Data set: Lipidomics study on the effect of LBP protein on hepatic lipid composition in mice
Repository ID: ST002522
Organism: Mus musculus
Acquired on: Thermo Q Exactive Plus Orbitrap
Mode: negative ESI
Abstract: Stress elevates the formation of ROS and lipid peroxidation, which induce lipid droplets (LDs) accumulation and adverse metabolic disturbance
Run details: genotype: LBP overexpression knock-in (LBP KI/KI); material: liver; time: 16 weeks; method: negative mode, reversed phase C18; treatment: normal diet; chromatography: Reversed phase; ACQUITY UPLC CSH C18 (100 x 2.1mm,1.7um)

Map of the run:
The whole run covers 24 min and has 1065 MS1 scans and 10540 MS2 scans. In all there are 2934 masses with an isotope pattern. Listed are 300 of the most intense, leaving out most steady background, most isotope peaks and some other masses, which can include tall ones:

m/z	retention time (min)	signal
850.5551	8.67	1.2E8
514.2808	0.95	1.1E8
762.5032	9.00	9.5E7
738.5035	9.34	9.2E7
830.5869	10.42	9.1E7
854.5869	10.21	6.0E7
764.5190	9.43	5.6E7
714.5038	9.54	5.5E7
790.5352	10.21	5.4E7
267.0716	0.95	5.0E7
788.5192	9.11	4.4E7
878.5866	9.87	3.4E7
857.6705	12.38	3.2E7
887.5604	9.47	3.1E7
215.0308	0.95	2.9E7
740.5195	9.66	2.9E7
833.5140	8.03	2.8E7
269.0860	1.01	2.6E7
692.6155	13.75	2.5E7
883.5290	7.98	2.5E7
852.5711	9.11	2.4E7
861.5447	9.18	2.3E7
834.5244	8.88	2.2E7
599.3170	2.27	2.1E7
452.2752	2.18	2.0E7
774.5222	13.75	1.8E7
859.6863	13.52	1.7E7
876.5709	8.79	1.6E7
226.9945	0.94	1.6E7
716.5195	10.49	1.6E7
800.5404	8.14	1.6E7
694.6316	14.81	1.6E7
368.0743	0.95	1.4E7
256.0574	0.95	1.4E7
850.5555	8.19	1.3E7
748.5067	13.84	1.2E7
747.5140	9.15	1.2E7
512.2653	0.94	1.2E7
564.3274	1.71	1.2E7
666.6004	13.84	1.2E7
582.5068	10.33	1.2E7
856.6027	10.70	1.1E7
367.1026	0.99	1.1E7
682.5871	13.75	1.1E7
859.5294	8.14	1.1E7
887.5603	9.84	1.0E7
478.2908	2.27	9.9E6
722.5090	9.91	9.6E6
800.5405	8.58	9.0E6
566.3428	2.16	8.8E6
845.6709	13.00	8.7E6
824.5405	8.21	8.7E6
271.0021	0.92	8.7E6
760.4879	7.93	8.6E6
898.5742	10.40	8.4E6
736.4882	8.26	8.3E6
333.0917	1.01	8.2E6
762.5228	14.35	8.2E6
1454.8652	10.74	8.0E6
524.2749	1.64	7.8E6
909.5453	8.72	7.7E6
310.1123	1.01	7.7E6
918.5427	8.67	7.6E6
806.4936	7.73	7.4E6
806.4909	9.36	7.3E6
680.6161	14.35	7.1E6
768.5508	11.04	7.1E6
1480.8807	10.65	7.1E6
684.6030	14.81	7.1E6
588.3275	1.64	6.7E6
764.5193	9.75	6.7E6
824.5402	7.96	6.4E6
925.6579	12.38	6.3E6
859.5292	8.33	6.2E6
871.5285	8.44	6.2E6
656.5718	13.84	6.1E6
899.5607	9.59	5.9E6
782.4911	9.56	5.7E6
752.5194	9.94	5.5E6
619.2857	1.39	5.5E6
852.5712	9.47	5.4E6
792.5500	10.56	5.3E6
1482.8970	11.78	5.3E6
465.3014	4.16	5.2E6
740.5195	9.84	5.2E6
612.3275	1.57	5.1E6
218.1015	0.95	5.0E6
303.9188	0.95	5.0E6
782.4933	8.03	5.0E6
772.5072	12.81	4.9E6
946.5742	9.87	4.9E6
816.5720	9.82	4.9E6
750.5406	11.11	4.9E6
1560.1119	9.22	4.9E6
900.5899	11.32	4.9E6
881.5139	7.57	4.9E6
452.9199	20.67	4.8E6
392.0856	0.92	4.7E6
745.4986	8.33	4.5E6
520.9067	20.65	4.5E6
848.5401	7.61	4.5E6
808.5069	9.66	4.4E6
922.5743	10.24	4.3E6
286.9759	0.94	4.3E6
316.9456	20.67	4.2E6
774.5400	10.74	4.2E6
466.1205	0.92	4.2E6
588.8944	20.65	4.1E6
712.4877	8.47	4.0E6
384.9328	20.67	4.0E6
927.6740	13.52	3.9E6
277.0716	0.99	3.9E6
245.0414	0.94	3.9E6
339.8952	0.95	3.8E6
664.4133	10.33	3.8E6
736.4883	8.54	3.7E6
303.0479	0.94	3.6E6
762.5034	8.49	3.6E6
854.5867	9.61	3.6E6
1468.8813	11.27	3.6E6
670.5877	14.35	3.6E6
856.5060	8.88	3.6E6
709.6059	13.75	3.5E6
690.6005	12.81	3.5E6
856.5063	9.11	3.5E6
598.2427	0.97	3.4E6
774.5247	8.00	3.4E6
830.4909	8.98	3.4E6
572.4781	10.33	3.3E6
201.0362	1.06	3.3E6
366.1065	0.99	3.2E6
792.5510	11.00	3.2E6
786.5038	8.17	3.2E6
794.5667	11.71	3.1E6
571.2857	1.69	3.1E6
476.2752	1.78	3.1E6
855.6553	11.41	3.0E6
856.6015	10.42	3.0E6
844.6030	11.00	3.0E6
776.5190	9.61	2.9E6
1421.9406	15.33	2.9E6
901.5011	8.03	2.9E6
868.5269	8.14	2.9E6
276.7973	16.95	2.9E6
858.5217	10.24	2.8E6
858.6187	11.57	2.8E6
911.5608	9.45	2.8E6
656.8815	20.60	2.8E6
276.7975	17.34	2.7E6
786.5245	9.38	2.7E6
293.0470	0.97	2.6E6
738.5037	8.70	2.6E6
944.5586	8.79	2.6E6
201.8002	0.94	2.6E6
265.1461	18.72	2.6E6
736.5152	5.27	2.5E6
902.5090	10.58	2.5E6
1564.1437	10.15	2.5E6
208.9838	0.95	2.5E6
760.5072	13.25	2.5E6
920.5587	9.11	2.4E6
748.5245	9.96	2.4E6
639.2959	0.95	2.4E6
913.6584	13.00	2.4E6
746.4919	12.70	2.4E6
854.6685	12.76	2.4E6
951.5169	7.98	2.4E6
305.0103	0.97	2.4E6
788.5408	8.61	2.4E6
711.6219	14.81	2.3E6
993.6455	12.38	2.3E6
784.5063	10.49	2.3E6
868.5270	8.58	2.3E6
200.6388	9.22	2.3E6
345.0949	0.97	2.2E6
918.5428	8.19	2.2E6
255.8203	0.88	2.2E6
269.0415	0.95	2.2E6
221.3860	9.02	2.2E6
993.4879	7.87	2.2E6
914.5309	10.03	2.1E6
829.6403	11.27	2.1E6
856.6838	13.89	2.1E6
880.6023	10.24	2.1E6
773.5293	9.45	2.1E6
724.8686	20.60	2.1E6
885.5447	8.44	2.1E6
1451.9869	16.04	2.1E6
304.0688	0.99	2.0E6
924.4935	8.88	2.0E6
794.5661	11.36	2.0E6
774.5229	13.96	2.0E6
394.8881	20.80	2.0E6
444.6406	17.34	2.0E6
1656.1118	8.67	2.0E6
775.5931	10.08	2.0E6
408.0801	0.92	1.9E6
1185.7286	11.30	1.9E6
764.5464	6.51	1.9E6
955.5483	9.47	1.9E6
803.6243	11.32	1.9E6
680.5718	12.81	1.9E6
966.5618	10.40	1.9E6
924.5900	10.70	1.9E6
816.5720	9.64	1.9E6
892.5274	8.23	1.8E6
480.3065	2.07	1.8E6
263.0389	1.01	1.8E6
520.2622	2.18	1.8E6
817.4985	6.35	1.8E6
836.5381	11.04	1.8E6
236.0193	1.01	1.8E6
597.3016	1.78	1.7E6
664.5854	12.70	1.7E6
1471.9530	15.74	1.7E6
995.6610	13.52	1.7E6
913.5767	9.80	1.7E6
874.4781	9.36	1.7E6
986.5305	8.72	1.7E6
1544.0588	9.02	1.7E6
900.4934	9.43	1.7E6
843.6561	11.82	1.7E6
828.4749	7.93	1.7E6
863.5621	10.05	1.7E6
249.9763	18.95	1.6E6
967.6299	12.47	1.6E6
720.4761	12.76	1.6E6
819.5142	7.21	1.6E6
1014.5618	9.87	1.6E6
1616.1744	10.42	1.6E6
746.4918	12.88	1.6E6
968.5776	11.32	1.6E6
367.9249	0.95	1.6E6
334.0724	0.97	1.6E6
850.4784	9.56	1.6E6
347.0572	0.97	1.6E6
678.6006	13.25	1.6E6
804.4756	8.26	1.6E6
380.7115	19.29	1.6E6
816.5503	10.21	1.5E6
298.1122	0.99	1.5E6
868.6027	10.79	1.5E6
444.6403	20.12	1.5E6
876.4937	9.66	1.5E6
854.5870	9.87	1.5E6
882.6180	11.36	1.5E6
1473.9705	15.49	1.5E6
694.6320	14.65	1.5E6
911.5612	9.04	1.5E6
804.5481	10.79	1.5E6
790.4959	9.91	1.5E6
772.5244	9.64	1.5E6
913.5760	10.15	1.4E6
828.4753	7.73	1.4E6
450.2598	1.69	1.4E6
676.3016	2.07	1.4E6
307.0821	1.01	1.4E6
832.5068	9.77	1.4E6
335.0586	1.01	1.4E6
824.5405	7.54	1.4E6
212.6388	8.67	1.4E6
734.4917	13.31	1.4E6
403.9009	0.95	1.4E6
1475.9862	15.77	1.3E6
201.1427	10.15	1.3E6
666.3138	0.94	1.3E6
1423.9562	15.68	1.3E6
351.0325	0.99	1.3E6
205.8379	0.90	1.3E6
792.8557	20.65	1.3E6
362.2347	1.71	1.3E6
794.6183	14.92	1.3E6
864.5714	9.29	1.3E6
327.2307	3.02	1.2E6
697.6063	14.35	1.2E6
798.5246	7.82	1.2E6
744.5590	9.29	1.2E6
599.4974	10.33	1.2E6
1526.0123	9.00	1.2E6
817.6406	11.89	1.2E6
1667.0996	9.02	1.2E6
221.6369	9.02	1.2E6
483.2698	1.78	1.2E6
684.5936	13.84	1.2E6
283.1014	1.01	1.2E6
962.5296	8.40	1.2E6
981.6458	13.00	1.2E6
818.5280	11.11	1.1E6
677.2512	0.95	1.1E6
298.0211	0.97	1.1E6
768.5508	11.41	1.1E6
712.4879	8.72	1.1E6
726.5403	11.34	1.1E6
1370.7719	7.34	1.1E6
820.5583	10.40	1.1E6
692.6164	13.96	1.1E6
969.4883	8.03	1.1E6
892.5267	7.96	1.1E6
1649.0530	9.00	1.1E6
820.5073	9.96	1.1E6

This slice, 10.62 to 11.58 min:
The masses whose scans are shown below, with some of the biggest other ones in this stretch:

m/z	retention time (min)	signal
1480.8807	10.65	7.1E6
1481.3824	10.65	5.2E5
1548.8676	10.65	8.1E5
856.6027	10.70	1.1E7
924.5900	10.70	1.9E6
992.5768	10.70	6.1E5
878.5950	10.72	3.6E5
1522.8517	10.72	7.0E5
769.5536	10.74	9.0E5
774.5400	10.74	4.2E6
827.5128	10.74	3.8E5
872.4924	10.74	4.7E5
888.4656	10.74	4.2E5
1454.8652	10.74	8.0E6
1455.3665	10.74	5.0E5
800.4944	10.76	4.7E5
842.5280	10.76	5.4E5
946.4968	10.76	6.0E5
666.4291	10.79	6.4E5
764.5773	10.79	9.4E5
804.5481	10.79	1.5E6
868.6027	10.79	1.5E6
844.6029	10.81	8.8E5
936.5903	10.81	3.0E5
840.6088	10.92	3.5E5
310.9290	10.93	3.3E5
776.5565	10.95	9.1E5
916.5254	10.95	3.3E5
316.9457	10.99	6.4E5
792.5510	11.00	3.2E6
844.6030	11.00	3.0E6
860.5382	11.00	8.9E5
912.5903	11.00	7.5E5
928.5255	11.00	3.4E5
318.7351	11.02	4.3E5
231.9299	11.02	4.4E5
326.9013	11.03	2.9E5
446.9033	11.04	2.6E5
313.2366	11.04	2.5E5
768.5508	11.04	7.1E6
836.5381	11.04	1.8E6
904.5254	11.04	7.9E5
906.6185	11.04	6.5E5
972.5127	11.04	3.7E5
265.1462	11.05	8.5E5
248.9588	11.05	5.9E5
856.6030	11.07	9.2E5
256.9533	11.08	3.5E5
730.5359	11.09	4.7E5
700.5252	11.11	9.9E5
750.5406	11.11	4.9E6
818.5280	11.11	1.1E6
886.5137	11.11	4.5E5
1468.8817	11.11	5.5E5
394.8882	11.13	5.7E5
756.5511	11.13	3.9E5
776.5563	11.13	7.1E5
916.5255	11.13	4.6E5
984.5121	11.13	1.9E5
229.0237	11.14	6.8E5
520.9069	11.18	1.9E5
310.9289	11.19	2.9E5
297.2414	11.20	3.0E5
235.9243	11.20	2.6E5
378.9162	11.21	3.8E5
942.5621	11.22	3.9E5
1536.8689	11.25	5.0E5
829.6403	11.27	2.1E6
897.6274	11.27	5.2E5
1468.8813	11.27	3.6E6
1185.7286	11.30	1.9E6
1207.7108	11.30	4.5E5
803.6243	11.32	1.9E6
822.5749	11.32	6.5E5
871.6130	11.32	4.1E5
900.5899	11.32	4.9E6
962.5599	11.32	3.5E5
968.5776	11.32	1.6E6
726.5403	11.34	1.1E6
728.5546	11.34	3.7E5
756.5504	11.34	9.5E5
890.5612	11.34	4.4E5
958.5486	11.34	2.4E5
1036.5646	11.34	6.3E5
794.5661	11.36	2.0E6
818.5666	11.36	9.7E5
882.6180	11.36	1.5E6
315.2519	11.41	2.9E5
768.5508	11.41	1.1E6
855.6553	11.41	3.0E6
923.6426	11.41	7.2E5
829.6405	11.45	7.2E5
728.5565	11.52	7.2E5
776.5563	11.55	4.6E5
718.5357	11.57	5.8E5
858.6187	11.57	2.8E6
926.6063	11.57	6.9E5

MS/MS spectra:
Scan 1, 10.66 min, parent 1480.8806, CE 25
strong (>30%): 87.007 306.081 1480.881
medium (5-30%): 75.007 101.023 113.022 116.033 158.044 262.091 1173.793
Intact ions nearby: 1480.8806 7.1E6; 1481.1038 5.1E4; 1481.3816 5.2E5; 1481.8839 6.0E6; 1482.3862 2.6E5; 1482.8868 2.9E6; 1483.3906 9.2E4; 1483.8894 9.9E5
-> Tentatively CCCCCCCCC=CCCCCCCCCCCCCCC(=O)NC(COC1OC(CO)C(OC2OC(CO)C(OC3OC(CO)C(O)C(O)C3NC(C)=O)C(OC3(C(=O)O)CC(O)C(NC(=O)CO)C(C(O)C(O)CO)O3)C2O)C(O)C1O)C(O)C=CCCCCCCCCCCCCC or a related isomer (C73H131N3O27, [M-H]-). Confidence 0.59.
Annotated peaks: 158.044 = C6H8NO4- | 262.091 = C10H16NO7- | 306.081 = C11H16NO9- | 1480.881 = C73H130N3O27- precursor

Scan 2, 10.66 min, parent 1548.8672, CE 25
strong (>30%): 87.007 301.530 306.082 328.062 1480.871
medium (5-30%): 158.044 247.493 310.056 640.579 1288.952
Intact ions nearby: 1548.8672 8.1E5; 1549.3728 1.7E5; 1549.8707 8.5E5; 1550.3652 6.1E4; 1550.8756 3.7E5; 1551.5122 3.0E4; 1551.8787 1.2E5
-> Elutes with scan 1, and the two masses fit one molecule, C73H131N3O27, as [M-H]- there and [M-H+HCOONa]- here. Tentatively CCCCCCCCC=CCCCCCCCCCCCCCC(=O)NC(COC1OC(CO)C(OC2OC(CO)C(OC3OC(CO)C(O)C(O)C3NC(C)=O)C(OC3(C(=O)O)CC(O)C(NC(=O)CO)C(C(O)C(O)CO)O3)C2O)C(O)C1O)C(O)C=CCCCCCCCCCCCCC or a related isomer (C73H131N3O27, [M-H+HCOONa]-). This ion alone may not settle the call. Confidence 0.52.
Annotated peaks: 158.044 = C6H8NO4- | 306.082 = C11H16NO9- | 310.056 = C14H11N2NaO5-• | 328.062 = C11H15NNaO9-

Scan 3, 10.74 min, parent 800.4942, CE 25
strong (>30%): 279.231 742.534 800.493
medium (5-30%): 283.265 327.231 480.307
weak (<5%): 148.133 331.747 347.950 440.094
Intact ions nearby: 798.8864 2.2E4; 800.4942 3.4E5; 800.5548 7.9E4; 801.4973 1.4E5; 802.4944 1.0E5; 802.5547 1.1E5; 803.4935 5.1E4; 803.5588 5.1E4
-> A weak lead: PE 38:5, C43H76NO8P, [M+Cl]-. This ion alone may not settle the call. Confidence 0.56.
Annotated peaks: 279.231 = C18H31O2- | 327.231 = C22H31O2- | 800.493 = C43H76ClNO8P- precursor

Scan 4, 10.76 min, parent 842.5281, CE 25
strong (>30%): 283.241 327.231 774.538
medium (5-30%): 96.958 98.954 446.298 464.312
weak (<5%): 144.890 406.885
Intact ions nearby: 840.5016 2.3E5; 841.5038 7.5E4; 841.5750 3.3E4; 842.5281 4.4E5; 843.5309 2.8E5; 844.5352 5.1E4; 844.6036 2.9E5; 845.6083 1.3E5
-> Probably PE O-40:7, C45H78NO7P, as [M-H+HCOONa]-. This ion alone may not settle the call. Confidence 0.78.
Annotated peaks: 283.241 = C21H31- | 327.231 = C22H31O2- | 446.298 = C21H46NNaO5P-

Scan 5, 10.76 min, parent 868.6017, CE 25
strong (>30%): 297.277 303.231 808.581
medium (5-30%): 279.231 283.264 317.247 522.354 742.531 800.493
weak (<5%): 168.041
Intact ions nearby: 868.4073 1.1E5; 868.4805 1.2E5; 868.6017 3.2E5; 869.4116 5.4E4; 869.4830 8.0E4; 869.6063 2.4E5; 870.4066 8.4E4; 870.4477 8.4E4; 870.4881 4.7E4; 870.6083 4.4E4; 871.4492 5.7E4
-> The fragments point to phosphatidylcholine: PC 19:0_20:4, C47H86NO8P, [M+HCOO]-. Chain lengths come from the fragments; sn-positions and double-bond positions are open.
Annotated peaks: 168.041 = C4H11NO4P- | 279.231 = C18H31O2- | 297.277 = C19H37O2- | 303.231 = C20H31O2- | 317.247 = C21H33O2- | 522.354 = C26H53NO7P- | 742.531 = C41H77NO8P- (loss of C7H10O2) | 808.581 = C46H83NO8P- (loss of C2H4O2)

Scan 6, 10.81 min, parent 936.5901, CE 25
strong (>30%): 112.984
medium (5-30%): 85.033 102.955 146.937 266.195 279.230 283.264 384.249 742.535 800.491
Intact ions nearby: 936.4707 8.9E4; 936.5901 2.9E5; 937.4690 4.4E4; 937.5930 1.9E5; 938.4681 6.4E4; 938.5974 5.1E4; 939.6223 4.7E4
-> Comes out with scan 5, and the two masses fit one molecule, C47H86NO8P, as [M+HCOO]- there and [M+HCOO+HCOONa]- here. The ion is then C49H88NNaO12P-.
Annotated peaks: 102.955 = HNaO3P- | 112.984 = C2H2NaO4- | 266.195 = C12H28NO5- | 279.230 = C18H31O2-

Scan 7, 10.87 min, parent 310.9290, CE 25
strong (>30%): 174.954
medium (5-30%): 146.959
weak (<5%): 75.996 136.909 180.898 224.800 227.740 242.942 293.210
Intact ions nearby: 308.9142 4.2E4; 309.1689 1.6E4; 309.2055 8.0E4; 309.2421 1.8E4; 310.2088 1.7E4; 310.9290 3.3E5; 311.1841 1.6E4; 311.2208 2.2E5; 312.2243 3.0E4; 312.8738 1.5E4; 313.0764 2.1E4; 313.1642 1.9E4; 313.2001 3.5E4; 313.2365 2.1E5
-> Reads as inorganic or metal-containing ion. Confidence 0.80.

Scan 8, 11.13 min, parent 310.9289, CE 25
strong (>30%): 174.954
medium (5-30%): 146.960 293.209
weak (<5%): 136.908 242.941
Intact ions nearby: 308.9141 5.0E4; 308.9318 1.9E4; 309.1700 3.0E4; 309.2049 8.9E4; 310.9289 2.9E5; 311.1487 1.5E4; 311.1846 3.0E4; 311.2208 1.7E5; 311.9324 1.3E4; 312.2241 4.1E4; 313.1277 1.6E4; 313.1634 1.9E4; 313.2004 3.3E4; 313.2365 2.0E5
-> Reads as inorganic or metal-containing ion. Confidence 0.80.

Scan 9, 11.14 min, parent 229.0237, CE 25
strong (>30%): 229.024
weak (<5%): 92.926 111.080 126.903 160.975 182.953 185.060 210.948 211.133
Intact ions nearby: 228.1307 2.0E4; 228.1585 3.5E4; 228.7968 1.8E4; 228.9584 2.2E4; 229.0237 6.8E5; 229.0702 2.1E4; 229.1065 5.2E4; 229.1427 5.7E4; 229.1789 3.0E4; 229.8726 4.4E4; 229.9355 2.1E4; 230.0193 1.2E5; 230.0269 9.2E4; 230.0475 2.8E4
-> Reads as inorganic or metal-containing ion. Confidence 0.80.

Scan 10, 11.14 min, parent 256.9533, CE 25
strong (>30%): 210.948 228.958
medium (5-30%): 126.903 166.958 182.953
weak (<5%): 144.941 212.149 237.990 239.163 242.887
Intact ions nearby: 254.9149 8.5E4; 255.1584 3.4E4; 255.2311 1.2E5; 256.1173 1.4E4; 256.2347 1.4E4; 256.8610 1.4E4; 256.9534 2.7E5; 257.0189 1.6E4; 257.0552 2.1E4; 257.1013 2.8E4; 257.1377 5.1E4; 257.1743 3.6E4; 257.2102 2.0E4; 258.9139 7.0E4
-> Reads as inorganic or metal-containing ion. Confidence 0.80.

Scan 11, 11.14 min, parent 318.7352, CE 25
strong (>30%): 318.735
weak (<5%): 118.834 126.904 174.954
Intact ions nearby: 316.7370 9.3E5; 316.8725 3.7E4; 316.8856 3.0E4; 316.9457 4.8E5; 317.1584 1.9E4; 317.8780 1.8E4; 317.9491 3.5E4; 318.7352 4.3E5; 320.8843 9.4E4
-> Reads as inorganic or metal-containing ion. This scan alone may not settle the call. Confidence 0.78.

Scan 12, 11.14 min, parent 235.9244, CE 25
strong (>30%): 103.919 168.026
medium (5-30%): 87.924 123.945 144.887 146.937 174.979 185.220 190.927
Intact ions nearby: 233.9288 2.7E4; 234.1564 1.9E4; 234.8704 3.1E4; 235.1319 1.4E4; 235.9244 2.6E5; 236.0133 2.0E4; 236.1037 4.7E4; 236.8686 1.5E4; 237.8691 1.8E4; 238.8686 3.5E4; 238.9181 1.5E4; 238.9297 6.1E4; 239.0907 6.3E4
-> Reads as inorganic or metal-containing ion. Confidence 0.80.

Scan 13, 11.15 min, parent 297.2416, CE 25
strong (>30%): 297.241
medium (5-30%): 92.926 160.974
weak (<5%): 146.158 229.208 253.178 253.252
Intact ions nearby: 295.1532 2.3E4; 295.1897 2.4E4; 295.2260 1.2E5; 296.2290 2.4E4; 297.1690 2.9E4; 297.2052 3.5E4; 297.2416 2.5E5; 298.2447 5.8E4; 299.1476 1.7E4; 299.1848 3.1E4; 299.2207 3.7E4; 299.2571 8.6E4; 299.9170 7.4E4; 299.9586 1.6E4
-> Tentative composition C18H33O3-.

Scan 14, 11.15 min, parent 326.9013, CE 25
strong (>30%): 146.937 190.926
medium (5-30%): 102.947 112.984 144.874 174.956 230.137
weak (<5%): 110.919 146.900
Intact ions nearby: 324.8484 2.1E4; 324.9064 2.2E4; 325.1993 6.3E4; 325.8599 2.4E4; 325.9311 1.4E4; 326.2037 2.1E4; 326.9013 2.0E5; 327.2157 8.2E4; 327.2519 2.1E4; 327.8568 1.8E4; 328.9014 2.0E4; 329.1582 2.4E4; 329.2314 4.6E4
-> Reads as inorganic or metal-containing ion. Confidence 0.80.

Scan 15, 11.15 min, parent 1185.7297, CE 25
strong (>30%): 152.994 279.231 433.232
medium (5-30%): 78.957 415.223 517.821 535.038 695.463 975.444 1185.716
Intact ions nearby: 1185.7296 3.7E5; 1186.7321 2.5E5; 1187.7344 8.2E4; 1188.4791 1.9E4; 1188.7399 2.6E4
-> C63H111O16P2-; most likely C63H112O16P2 as [M-H]-. No structure assigned. Confidence 0.74. Class: Glycerophospholipids.
Annotated peaks: 152.994 = C3H6O5P- | 279.231 = C18H31O2- | 433.232 = C21H38O7P- | 1185.716 = C63H111O16P2- precursor
Chance of each structure for C63H112O16P2 [M-H]-: CCCCCC=CCC=CCCCCCCCC(=O)OCC(O)COP(=O)(O)OCC(O)COP(=O)(O)OCC(COC(=O)CCCCCCCC=CCC=CCCCCC)OC(=O)CCCCCCCC=CCC=CCCCCC 43% | 1,2,2'-trilinoleoyl-,1'-monolysocardiolipin, CCCCCC=CCC=CCCCCCCCC(=O)OCC(COP(=O)(O)OCC(O)COP(=O)(O)OCC(CO)OC(=O)CCCCCCCC=CCC=CCCCCC)OC(=O)CCCCCCCC=CCC=CCCCCC 15% | none of these 42%

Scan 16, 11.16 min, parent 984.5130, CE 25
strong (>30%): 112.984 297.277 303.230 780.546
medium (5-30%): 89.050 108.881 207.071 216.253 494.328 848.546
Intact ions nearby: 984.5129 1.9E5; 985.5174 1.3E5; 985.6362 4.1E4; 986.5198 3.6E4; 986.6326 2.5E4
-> Tentatively Nystatin, CC1C=CC=CCCC=CC=CC=CC=CC(OC2OC(C)C(O)C(N)C2O)CC2OC(O)(CC(O)C(O)CCC(O)CC(O)CC(O)CC(=O)OC(C)C(C)C1O)CC(O)C2C(=O)O or a related isomer (C47H75NO17, [M+CH3COO]-).

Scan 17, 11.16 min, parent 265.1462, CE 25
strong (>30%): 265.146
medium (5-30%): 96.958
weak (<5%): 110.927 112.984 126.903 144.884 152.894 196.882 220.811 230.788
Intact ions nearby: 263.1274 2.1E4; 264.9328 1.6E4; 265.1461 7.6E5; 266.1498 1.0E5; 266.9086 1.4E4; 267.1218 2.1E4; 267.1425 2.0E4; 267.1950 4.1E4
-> Reads as inorganic or metal-containing ion. Confidence 0.80.

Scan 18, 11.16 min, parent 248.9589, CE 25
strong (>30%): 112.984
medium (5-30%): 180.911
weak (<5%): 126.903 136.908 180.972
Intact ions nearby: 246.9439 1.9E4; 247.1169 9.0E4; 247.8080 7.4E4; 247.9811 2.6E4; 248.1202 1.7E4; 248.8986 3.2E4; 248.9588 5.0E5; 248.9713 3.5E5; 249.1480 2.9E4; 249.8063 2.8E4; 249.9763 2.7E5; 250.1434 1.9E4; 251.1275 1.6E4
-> Tentative composition C10H2O6P-. May be an in-source fragment. Some main peaks are unassigned, so the spectrum may be mixed.

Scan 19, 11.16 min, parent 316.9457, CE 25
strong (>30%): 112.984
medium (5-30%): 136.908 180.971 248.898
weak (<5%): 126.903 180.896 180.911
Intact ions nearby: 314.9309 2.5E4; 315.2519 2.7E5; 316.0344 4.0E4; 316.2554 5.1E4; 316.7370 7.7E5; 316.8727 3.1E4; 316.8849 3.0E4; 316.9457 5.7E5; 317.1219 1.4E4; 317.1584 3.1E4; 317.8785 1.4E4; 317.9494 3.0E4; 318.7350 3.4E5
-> Reads as inorganic or metal-containing ion. Confidence 0.80. The spectrum may be mixed.

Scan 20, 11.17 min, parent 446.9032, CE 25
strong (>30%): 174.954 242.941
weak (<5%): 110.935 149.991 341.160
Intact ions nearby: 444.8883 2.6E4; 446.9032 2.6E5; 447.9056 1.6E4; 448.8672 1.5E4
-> Reads as inorganic or metal-containing ion. Confidence 0.65.

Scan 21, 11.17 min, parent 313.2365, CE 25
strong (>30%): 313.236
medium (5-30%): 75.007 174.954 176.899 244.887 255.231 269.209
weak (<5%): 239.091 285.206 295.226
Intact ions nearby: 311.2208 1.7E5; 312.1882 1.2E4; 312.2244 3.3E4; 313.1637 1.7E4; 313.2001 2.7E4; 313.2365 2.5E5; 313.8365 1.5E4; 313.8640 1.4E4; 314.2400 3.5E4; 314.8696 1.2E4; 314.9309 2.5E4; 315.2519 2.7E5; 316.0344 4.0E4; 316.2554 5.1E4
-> Tentative composition C18H33O4-.

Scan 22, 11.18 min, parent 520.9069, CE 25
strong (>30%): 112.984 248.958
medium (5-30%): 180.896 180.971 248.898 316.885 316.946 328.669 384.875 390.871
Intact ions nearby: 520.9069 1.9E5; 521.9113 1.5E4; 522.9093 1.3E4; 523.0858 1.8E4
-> Reads as inorganic or metal-containing ion. Confidence 0.80.

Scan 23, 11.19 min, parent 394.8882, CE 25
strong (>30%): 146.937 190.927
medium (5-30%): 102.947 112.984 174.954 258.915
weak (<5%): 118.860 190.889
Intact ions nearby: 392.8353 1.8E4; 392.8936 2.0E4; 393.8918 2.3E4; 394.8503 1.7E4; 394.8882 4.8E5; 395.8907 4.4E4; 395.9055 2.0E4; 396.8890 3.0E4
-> Reads as inorganic or metal-containing ion. Confidence 0.80.

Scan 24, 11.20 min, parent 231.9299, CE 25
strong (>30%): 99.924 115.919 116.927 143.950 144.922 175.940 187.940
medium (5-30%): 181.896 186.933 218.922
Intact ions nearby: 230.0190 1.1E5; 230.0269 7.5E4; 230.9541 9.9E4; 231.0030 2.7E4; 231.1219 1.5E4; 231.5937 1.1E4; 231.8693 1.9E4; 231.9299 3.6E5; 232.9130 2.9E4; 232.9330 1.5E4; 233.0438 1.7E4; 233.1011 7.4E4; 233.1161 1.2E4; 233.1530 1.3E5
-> Reads as inorganic or metal-containing ion. Confidence 0.80.

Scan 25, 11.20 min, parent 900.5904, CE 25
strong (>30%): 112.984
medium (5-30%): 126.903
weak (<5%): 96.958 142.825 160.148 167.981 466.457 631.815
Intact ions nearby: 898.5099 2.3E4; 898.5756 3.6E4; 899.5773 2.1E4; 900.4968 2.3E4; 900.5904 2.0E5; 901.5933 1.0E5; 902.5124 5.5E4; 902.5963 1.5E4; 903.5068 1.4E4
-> Tentative composition C48H87NO12P-. This ion alone may not settle the call. Some main peaks are unassigned, so the spectrum may be mixed.

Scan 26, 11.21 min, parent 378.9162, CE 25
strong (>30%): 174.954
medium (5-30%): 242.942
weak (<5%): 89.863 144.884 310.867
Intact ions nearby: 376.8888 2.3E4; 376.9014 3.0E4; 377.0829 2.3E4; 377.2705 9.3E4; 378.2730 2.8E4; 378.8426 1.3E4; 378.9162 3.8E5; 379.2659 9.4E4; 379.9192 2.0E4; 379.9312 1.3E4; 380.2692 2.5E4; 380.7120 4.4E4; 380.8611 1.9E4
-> Reads as inorganic or metal-containing ion. Confidence 0.80.

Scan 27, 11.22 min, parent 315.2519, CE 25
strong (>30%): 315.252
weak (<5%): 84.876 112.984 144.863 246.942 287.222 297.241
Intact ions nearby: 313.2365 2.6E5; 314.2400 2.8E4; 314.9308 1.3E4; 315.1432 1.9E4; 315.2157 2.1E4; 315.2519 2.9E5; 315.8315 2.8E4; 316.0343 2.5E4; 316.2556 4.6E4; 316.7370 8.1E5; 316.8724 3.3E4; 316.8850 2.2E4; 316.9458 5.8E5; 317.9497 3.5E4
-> Tentative composition C18H35O4-.

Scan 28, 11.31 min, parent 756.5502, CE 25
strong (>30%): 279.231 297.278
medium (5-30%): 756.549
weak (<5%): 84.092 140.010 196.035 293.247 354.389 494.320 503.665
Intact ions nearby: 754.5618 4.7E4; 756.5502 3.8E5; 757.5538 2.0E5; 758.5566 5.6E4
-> phosphatidylethanolamine; PE 18:2_19:0; C42H80NO8P; [M-H]-. Chain lengths come from the fragments; sn-positions and double-bond positions are open.
Annotated peaks: 279.231 = C18H31O2- | 297.278 = C19H37O2- | 756.549 = C42H79NO8P- precursor

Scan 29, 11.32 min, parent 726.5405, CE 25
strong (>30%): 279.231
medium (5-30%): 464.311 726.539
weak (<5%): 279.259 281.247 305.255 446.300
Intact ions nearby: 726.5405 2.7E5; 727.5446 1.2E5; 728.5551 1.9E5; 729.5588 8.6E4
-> C41H77NO7P-; most likely C41H78NO7P as [M-H]-. No structure assigned. Confidence 1.00. Class: Glycerophospholipids.
Annotated peaks: 279.231 = C18H31O2- | 464.311 = C23H47NO6P- | 726.539 = C41H77NO7P- precursor

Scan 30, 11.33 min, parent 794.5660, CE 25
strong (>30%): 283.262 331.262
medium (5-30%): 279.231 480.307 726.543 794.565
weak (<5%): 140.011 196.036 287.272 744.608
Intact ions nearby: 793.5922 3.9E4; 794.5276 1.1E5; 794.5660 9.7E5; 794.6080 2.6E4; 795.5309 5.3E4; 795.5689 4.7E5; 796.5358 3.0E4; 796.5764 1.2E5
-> The fragments point to phosphatidylethanolamine: PE 18:0_22:4, C45H82NO8P, [M-H]-.
Annotated peaks: 279.231 = C18H31O2- | 283.262 = C18H35O2- | 331.262 = C22H35O2- | 480.307 = C23H47NO7P- | 794.565 = C45H81NO8P- precursor

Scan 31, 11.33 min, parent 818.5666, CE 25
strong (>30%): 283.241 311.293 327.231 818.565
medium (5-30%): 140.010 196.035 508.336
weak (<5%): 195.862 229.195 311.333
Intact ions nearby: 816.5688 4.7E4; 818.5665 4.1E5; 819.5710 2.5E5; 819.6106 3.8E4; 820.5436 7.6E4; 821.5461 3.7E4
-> Level 3: PE 20:0_22:6 | C47H82NO8P | [M-H]-.
Annotated peaks: 140.010 = C2H7NO4P- | 229.195 = C17H25- | 283.241 = C21H31- | 311.293 = C20H39O2- | 327.231 = C22H31O2- | 508.336 = C25H51NO7P- | 818.565 = C47H81NO8P- precursor

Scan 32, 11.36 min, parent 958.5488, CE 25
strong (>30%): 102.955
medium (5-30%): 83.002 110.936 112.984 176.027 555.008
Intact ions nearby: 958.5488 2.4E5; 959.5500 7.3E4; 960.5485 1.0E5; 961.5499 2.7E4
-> Tentative composition C52H80NO15-. Some main peaks are unassigned, so the spectrum may be mixed.

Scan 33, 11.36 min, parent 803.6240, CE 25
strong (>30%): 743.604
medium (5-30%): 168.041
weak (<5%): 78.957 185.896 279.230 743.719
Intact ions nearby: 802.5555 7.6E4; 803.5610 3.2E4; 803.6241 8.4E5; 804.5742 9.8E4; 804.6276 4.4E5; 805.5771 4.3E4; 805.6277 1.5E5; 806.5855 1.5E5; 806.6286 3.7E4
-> Fragments are those of a sphingomyelin. Mass fits SM 38:1;O2, C43H87N2O6P, as [M+HCOO]-.
Annotated peaks: 168.041 = C4H11NO4P- | 743.604 = C42H84N2O6P- (loss of C2H4O2)

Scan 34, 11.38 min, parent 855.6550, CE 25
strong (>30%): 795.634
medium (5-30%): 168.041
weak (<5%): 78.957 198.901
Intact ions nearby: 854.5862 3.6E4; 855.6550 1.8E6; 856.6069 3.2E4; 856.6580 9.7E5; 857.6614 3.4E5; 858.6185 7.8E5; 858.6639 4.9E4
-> C48H92N2O8P-; most likely C47H91N2O6P as [M+HCOO]-. No structure assigned. Confidence 0.99. Class: Sphingolipids.
Annotated peaks: 168.041 = C4H11NO4P- | 795.634 = C46H88N2O6P- (loss of C2H4O2)

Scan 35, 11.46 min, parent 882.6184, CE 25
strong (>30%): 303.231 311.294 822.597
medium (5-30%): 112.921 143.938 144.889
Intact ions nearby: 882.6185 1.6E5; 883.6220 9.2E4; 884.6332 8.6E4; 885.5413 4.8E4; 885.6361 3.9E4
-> Lipid: PC 20:0_20:4 (C48H88NO8P, [M+HCOO]-).
Annotated peaks: 303.231 = C20H31O2- | 311.294 = C20H39O2- | 822.597 = C47H85NO8P- (loss of C2H4O2)

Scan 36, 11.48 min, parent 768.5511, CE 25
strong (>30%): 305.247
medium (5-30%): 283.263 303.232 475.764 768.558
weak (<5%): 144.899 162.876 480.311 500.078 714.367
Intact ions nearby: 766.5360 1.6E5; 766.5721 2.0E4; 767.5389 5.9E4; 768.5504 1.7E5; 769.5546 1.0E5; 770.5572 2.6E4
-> C43H79NO8P-; most likely C43H80NO8P as [M-H]-. No structure assigned. Confidence 0.98. Class: Glycerophospholipids.
Annotated peaks: 303.232 = C20H31O2- | 305.247 = C20H33O2- | 768.558 = C43H79NO8P- precursor

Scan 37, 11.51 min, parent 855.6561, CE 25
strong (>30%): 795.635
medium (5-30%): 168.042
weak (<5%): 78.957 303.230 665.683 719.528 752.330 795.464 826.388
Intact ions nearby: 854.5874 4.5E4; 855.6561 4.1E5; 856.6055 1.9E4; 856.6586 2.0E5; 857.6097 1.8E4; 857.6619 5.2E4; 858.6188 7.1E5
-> SM 42:3;O2, C47H91N2O6P, [M+HCOO]-; sphingomyelin by its class-specific fragments.
Annotated peaks: 168.042 = C4H11NO4P- | 795.635 = C46H88N2O6P- (loss of C2H4O2)

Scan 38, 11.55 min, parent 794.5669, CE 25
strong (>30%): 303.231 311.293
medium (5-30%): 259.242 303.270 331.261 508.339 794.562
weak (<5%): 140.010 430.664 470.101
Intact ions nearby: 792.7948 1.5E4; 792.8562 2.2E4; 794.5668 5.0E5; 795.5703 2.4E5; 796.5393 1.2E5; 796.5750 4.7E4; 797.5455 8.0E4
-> PE 20:0_20:4, C45H82NO8P, [M-H]-; phosphatidylethanolamine by its class-specific fragments.
Annotated peaks: 140.010 = C2H7NO4P- | 303.231 = C20H31O2- | 311.293 = C20H39O2- | 331.261 = C22H35O2- | 794.562 = C45H81NO8P- precursor

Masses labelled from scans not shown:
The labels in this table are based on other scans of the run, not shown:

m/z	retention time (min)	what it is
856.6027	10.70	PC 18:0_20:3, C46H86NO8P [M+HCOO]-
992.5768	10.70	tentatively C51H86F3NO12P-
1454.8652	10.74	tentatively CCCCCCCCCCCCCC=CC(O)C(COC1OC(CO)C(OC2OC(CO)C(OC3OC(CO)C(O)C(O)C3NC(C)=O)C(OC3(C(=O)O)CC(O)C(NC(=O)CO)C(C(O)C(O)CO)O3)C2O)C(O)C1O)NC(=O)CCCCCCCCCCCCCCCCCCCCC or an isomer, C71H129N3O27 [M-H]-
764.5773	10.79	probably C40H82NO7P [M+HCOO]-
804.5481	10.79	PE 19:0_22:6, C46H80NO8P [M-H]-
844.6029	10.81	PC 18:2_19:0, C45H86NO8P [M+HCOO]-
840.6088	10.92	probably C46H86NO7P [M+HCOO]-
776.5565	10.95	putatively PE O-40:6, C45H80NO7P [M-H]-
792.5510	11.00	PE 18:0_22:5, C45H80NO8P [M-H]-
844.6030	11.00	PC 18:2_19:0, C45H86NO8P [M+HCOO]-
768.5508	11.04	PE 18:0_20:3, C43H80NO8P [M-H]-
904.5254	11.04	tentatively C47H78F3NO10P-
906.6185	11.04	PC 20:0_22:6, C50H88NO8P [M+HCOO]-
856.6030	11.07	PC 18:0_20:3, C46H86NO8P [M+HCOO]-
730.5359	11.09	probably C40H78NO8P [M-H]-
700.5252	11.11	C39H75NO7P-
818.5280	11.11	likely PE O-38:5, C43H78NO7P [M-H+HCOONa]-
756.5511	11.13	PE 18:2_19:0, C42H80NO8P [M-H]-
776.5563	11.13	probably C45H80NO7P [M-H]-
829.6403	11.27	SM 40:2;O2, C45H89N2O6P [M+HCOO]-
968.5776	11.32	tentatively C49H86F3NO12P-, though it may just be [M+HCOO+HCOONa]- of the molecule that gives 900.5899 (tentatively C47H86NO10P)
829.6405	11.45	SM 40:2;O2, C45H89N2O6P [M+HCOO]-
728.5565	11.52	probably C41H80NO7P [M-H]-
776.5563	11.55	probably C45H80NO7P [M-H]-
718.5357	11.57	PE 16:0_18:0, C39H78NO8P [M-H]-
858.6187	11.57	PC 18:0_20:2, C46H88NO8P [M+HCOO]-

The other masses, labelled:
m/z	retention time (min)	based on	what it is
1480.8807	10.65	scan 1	tentatively CCCCCCCCC=CCCCCCCCCCCCCCC(=O)NC(COC1OC(CO)C(OC2OC(CO)C(OC3OC(CO)C(O)C(O)C3NC(C)=O)C(OC3(C(=O)O)CC(O)C(NC(=O)CO)C(C(O)C(O)CO)O3)C2O)C(O)C1O)C(O)C=CCCCCCCCCCCCCC or an isomer, C73H131N3O27 [M-H]-
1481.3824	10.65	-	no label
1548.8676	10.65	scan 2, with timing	probably [M-H+HCOONa]- of the molecule that gives 1480.8807 (C73H131N3O27)
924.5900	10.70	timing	probably [M+HCOO+HCOONa]- of the molecule that gives 856.6027 (PC 18:0_20:3)
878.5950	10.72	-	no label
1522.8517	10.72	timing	probably [M-H+HCOONa]- of the molecule that gives 1454.8652 (C71H129N3O27)
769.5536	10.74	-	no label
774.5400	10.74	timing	probably [M-H]- of the molecule that gives 842.5280 (likely PE O-40:7)
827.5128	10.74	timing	probably [M+NO3]- of the molecule that gives 800.4944 (tentatively PE 38:5)
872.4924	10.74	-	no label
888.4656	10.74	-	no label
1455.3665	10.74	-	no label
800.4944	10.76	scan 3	tentatively PE 38:5, C43H76NO8P [M+Cl]-
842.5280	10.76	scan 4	likely PE O-40:7, C45H78NO7P [M-H+HCOONa]-
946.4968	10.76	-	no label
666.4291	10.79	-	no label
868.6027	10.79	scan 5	PC 19:0_20:4, C47H86NO8P [M+HCOO]-
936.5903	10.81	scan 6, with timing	probably [M+HCOO+HCOONa]- of the molecule that gives 868.6027 (PC 19:0_20:4)
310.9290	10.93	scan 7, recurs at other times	probably an inorganic or metal-containing ion (perhaps background, or a peak's tail)
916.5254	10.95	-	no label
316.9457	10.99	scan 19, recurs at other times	probably an inorganic or metal-containing ion (perhaps background, or a peak's tail)
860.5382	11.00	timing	probably [M-H+HCOONa]- of the molecule that gives 792.5510 (PE 18:0_22:5)
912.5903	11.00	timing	probably [M+HCOO+HCOONa]- of the molecule that gives 844.6030 (PC 18:2_19:0)
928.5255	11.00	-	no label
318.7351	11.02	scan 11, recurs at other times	probably an inorganic or metal-containing ion (perhaps background, or a peak's tail)
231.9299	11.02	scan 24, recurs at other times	probably an inorganic or metal-containing ion (perhaps background, or a peak's tail)
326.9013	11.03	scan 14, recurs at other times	probably an inorganic or metal-containing ion (perhaps background, or a peak's tail)
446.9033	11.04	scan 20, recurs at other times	probably an inorganic or metal-containing ion (perhaps background, or a peak's tail)
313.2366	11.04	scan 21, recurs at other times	tentatively C18H33O4- (perhaps background, or a peak's tail)
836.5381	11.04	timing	probably [M-H+HCOONa]- of the molecule that gives 768.5508 (PE 18:0_20:3)
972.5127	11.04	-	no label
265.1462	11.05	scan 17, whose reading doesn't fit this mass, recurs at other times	no label (perhaps background, or a peak's tail)
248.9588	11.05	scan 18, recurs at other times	tentatively C10H2O6P- (the spectrum may be mixed) (perhaps background, or a peak's tail)
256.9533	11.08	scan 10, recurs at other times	probably an inorganic or metal-containing ion (perhaps background, or a peak's tail)
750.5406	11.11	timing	probably [M-H]- of the molecule that gives 818.5280 (likely PE O-38:5)
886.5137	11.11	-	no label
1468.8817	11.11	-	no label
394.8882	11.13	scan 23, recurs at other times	probably an inorganic or metal-containing ion (perhaps background, or a peak's tail)
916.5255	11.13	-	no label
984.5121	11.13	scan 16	tentatively Nystatin or an isomer, C47H75NO17 [M+CH3COO]-
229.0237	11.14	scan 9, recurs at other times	probably an inorganic or metal-containing ion (perhaps background, or a peak's tail)
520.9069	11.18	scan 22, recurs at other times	probably an inorganic or metal-containing ion (perhaps background, or a peak's tail)
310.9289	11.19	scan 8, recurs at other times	probably an inorganic or metal-containing ion (perhaps background, or a peak's tail)
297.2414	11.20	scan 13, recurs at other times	tentatively C18H33O3- (perhaps background, or a peak's tail)
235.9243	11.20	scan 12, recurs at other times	probably an inorganic or metal-containing ion (perhaps background, or a peak's tail)
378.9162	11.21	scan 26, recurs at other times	probably an inorganic or metal-containing ion (perhaps background, or a peak's tail)
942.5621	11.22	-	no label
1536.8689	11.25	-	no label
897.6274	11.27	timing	probably [M+HCOO+HCOONa]- of the molecule that gives 829.6403 (SM 40:2;O2)
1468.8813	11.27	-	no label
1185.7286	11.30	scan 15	probably C63H112O16P2 [M-H]-
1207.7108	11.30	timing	probably [M+Na-2H]- of the molecule that gives 1185.7286 (C63H112O16P2)
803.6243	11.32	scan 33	SM 38:1;O2, C43H87N2O6P [M+HCOO]-
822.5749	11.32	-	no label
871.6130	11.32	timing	probably [M+HCOO+HCOONa]- of the molecule that gives 803.6243 (SM 38:1;O2)
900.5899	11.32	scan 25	tentatively C48H87NO12P- (the spectrum may be mixed), which with 890.5612 fits [M+HCOO]- of C47H86NO10P
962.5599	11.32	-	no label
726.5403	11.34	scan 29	probably C41H78NO7P [M-H]-
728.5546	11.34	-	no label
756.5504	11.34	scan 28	PE 18:2_19:0, C42H80NO8P [M-H]-
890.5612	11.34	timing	probably [M+Cl]- of the molecule that gives 900.5899 (tentatively C47H86NO10P)
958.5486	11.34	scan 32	tentatively C52H80NO15- (the spectrum may be mixed)
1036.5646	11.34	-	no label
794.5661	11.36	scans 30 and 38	PE 18:0_22:4, C45H82NO8P [M-H]-
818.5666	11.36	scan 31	PE 20:0_22:6, C47H82NO8P [M-H]-
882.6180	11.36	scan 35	PC 20:0_20:4, C48H88NO8P [M+HCOO]-
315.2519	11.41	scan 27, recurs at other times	tentatively C18H35O4- (perhaps background, or a peak's tail)
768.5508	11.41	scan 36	probably C43H80NO8P [M-H]-
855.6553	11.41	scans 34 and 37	SM 42:3;O2, C47H91N2O6P [M+HCOO]-
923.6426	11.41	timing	probably [M+HCOO+HCOONa]- of the molecule that gives 855.6553 (SM 42:3;O2)
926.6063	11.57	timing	probably [M+HCOO+HCOONa]- of the molecule that gives 858.6187 (PC 18:0_20:2)

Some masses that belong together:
- At 10.65 min, 2 masses probably come from one molecule, tentatively CCCCCCCCC=CCCCCCCCCCCCCCC(=O)NC(COC1OC(CO)C(OC2OC(CO)C(OC3OC(CO)C(O)C(O)C3NC(C)=O)C(OC3(C(=O)O)CC(O)C(NC(=O)CO)C(C(O)C(O)CO)O3)C2O)C(O)C1O)C(O)C=CCCCCCCCCCCCCC or an isomer (C73H131N3O27): 1480.8807 [M-H]- and 1548.8676 [M-H+HCOONa]-.
- At 10.70 min, 2 masses probably come from one molecule, PC 18:0_20:3 (C46H86NO8P): 856.6027 [M+HCOO]- and 924.5900 [M+HCOO+HCOONa]-.
- At 10.74 min, 2 masses probably come from one molecule, tentatively CCCCCCCCCCCCCC=CC(O)C(COC1OC(CO)C(OC2OC(CO)C(OC3OC(CO)C(O)C(O)C3NC(C)=O)C(OC3(C(=O)O)CC(O)C(NC(=O)CO)C(C(O)C(O)CO)O3)C2O)C(O)C1O)NC(=O)CCCCCCCCCCCCCCCCCCCCC or an isomer (C71H129N3O27): 1454.8652 [M-H]- and 1522.8517 [M-H+HCOONa]-.
- At 10.76 min, 2 masses probably come from one molecule, likely PE O-40:7 (C45H78NO7P): 842.5280 [M-H+HCOONa]- and 774.5400 [M-H]-.
- At 10.76 min, 2 masses probably come from one molecule, tentatively PE 38:5 (C43H76NO8P): 800.4944 [M+Cl]- and 827.5128 [M+NO3]-.
- At 10.79 min, 2 masses probably come from one molecule, PC 19:0_20:4 (C47H86NO8P): 868.6027 [M+HCOO]- and 936.5903 [M+HCOO+HCOONa]-.
- At 11.00 min, 2 masses probably come from one molecule, PE 18:0_22:5 (C45H80NO8P): 792.5510 [M-H]- and 860.5382 [M-H+HCOONa]-.
- At 11.00 min, 2 masses probably come from one molecule, PC 18:2_19:0 (C45H86NO8P): 844.6030 [M+HCOO]- and 912.5903 [M+HCOO+HCOONa]-.
- At 11.04 min, 2 masses probably come from one molecule, PE 18:0_20:3 (C43H80NO8P): 768.5508 [M-H]- and 836.5381 [M-H+HCOONa]-.
- At 11.11 min, 2 masses probably come from one molecule, likely PE O-38:5 (C43H78NO7P): 818.5280 [M-H+HCOONa]- and 750.5406 [M-H]-.
- At 11.27 min, 2 masses probably come from one molecule, SM 40:2;O2 (C45H89N2O6P): 829.6403 [M+HCOO]- and 897.6274 [M+HCOO+HCOONa]-.
- At 11.30 min, 2 masses probably come from one molecule, C63H112O16P2: 1185.7286 [M-H]- and 1207.7108 [M+Na-2H]-.
- At 11.32 min, 2 masses probably come from one molecule, SM 38:1;O2 (C43H87N2O6P): 803.6243 [M+HCOO]- and 871.6130 [M+HCOO+HCOONa]-.
- At 11.32 min, 2 masses probably come from one molecule, C47H86NO10P: 900.5899 [M+HCOO]- and 890.5612 [M+Cl]-.
- At 11.41 min, 2 masses probably come from one molecule, SM 42:3;O2 (C47H91N2O6P): 855.6553 [M+HCOO]- and 923.6426 [M+HCOO+HCOONa]-.
- At 11.57 min, 2 masses probably come from one molecule, PC 18:0_20:2 (C46H88NO8P): 858.6187 [M+HCOO]- and 926.6063 [M+HCOO+HCOONa]-.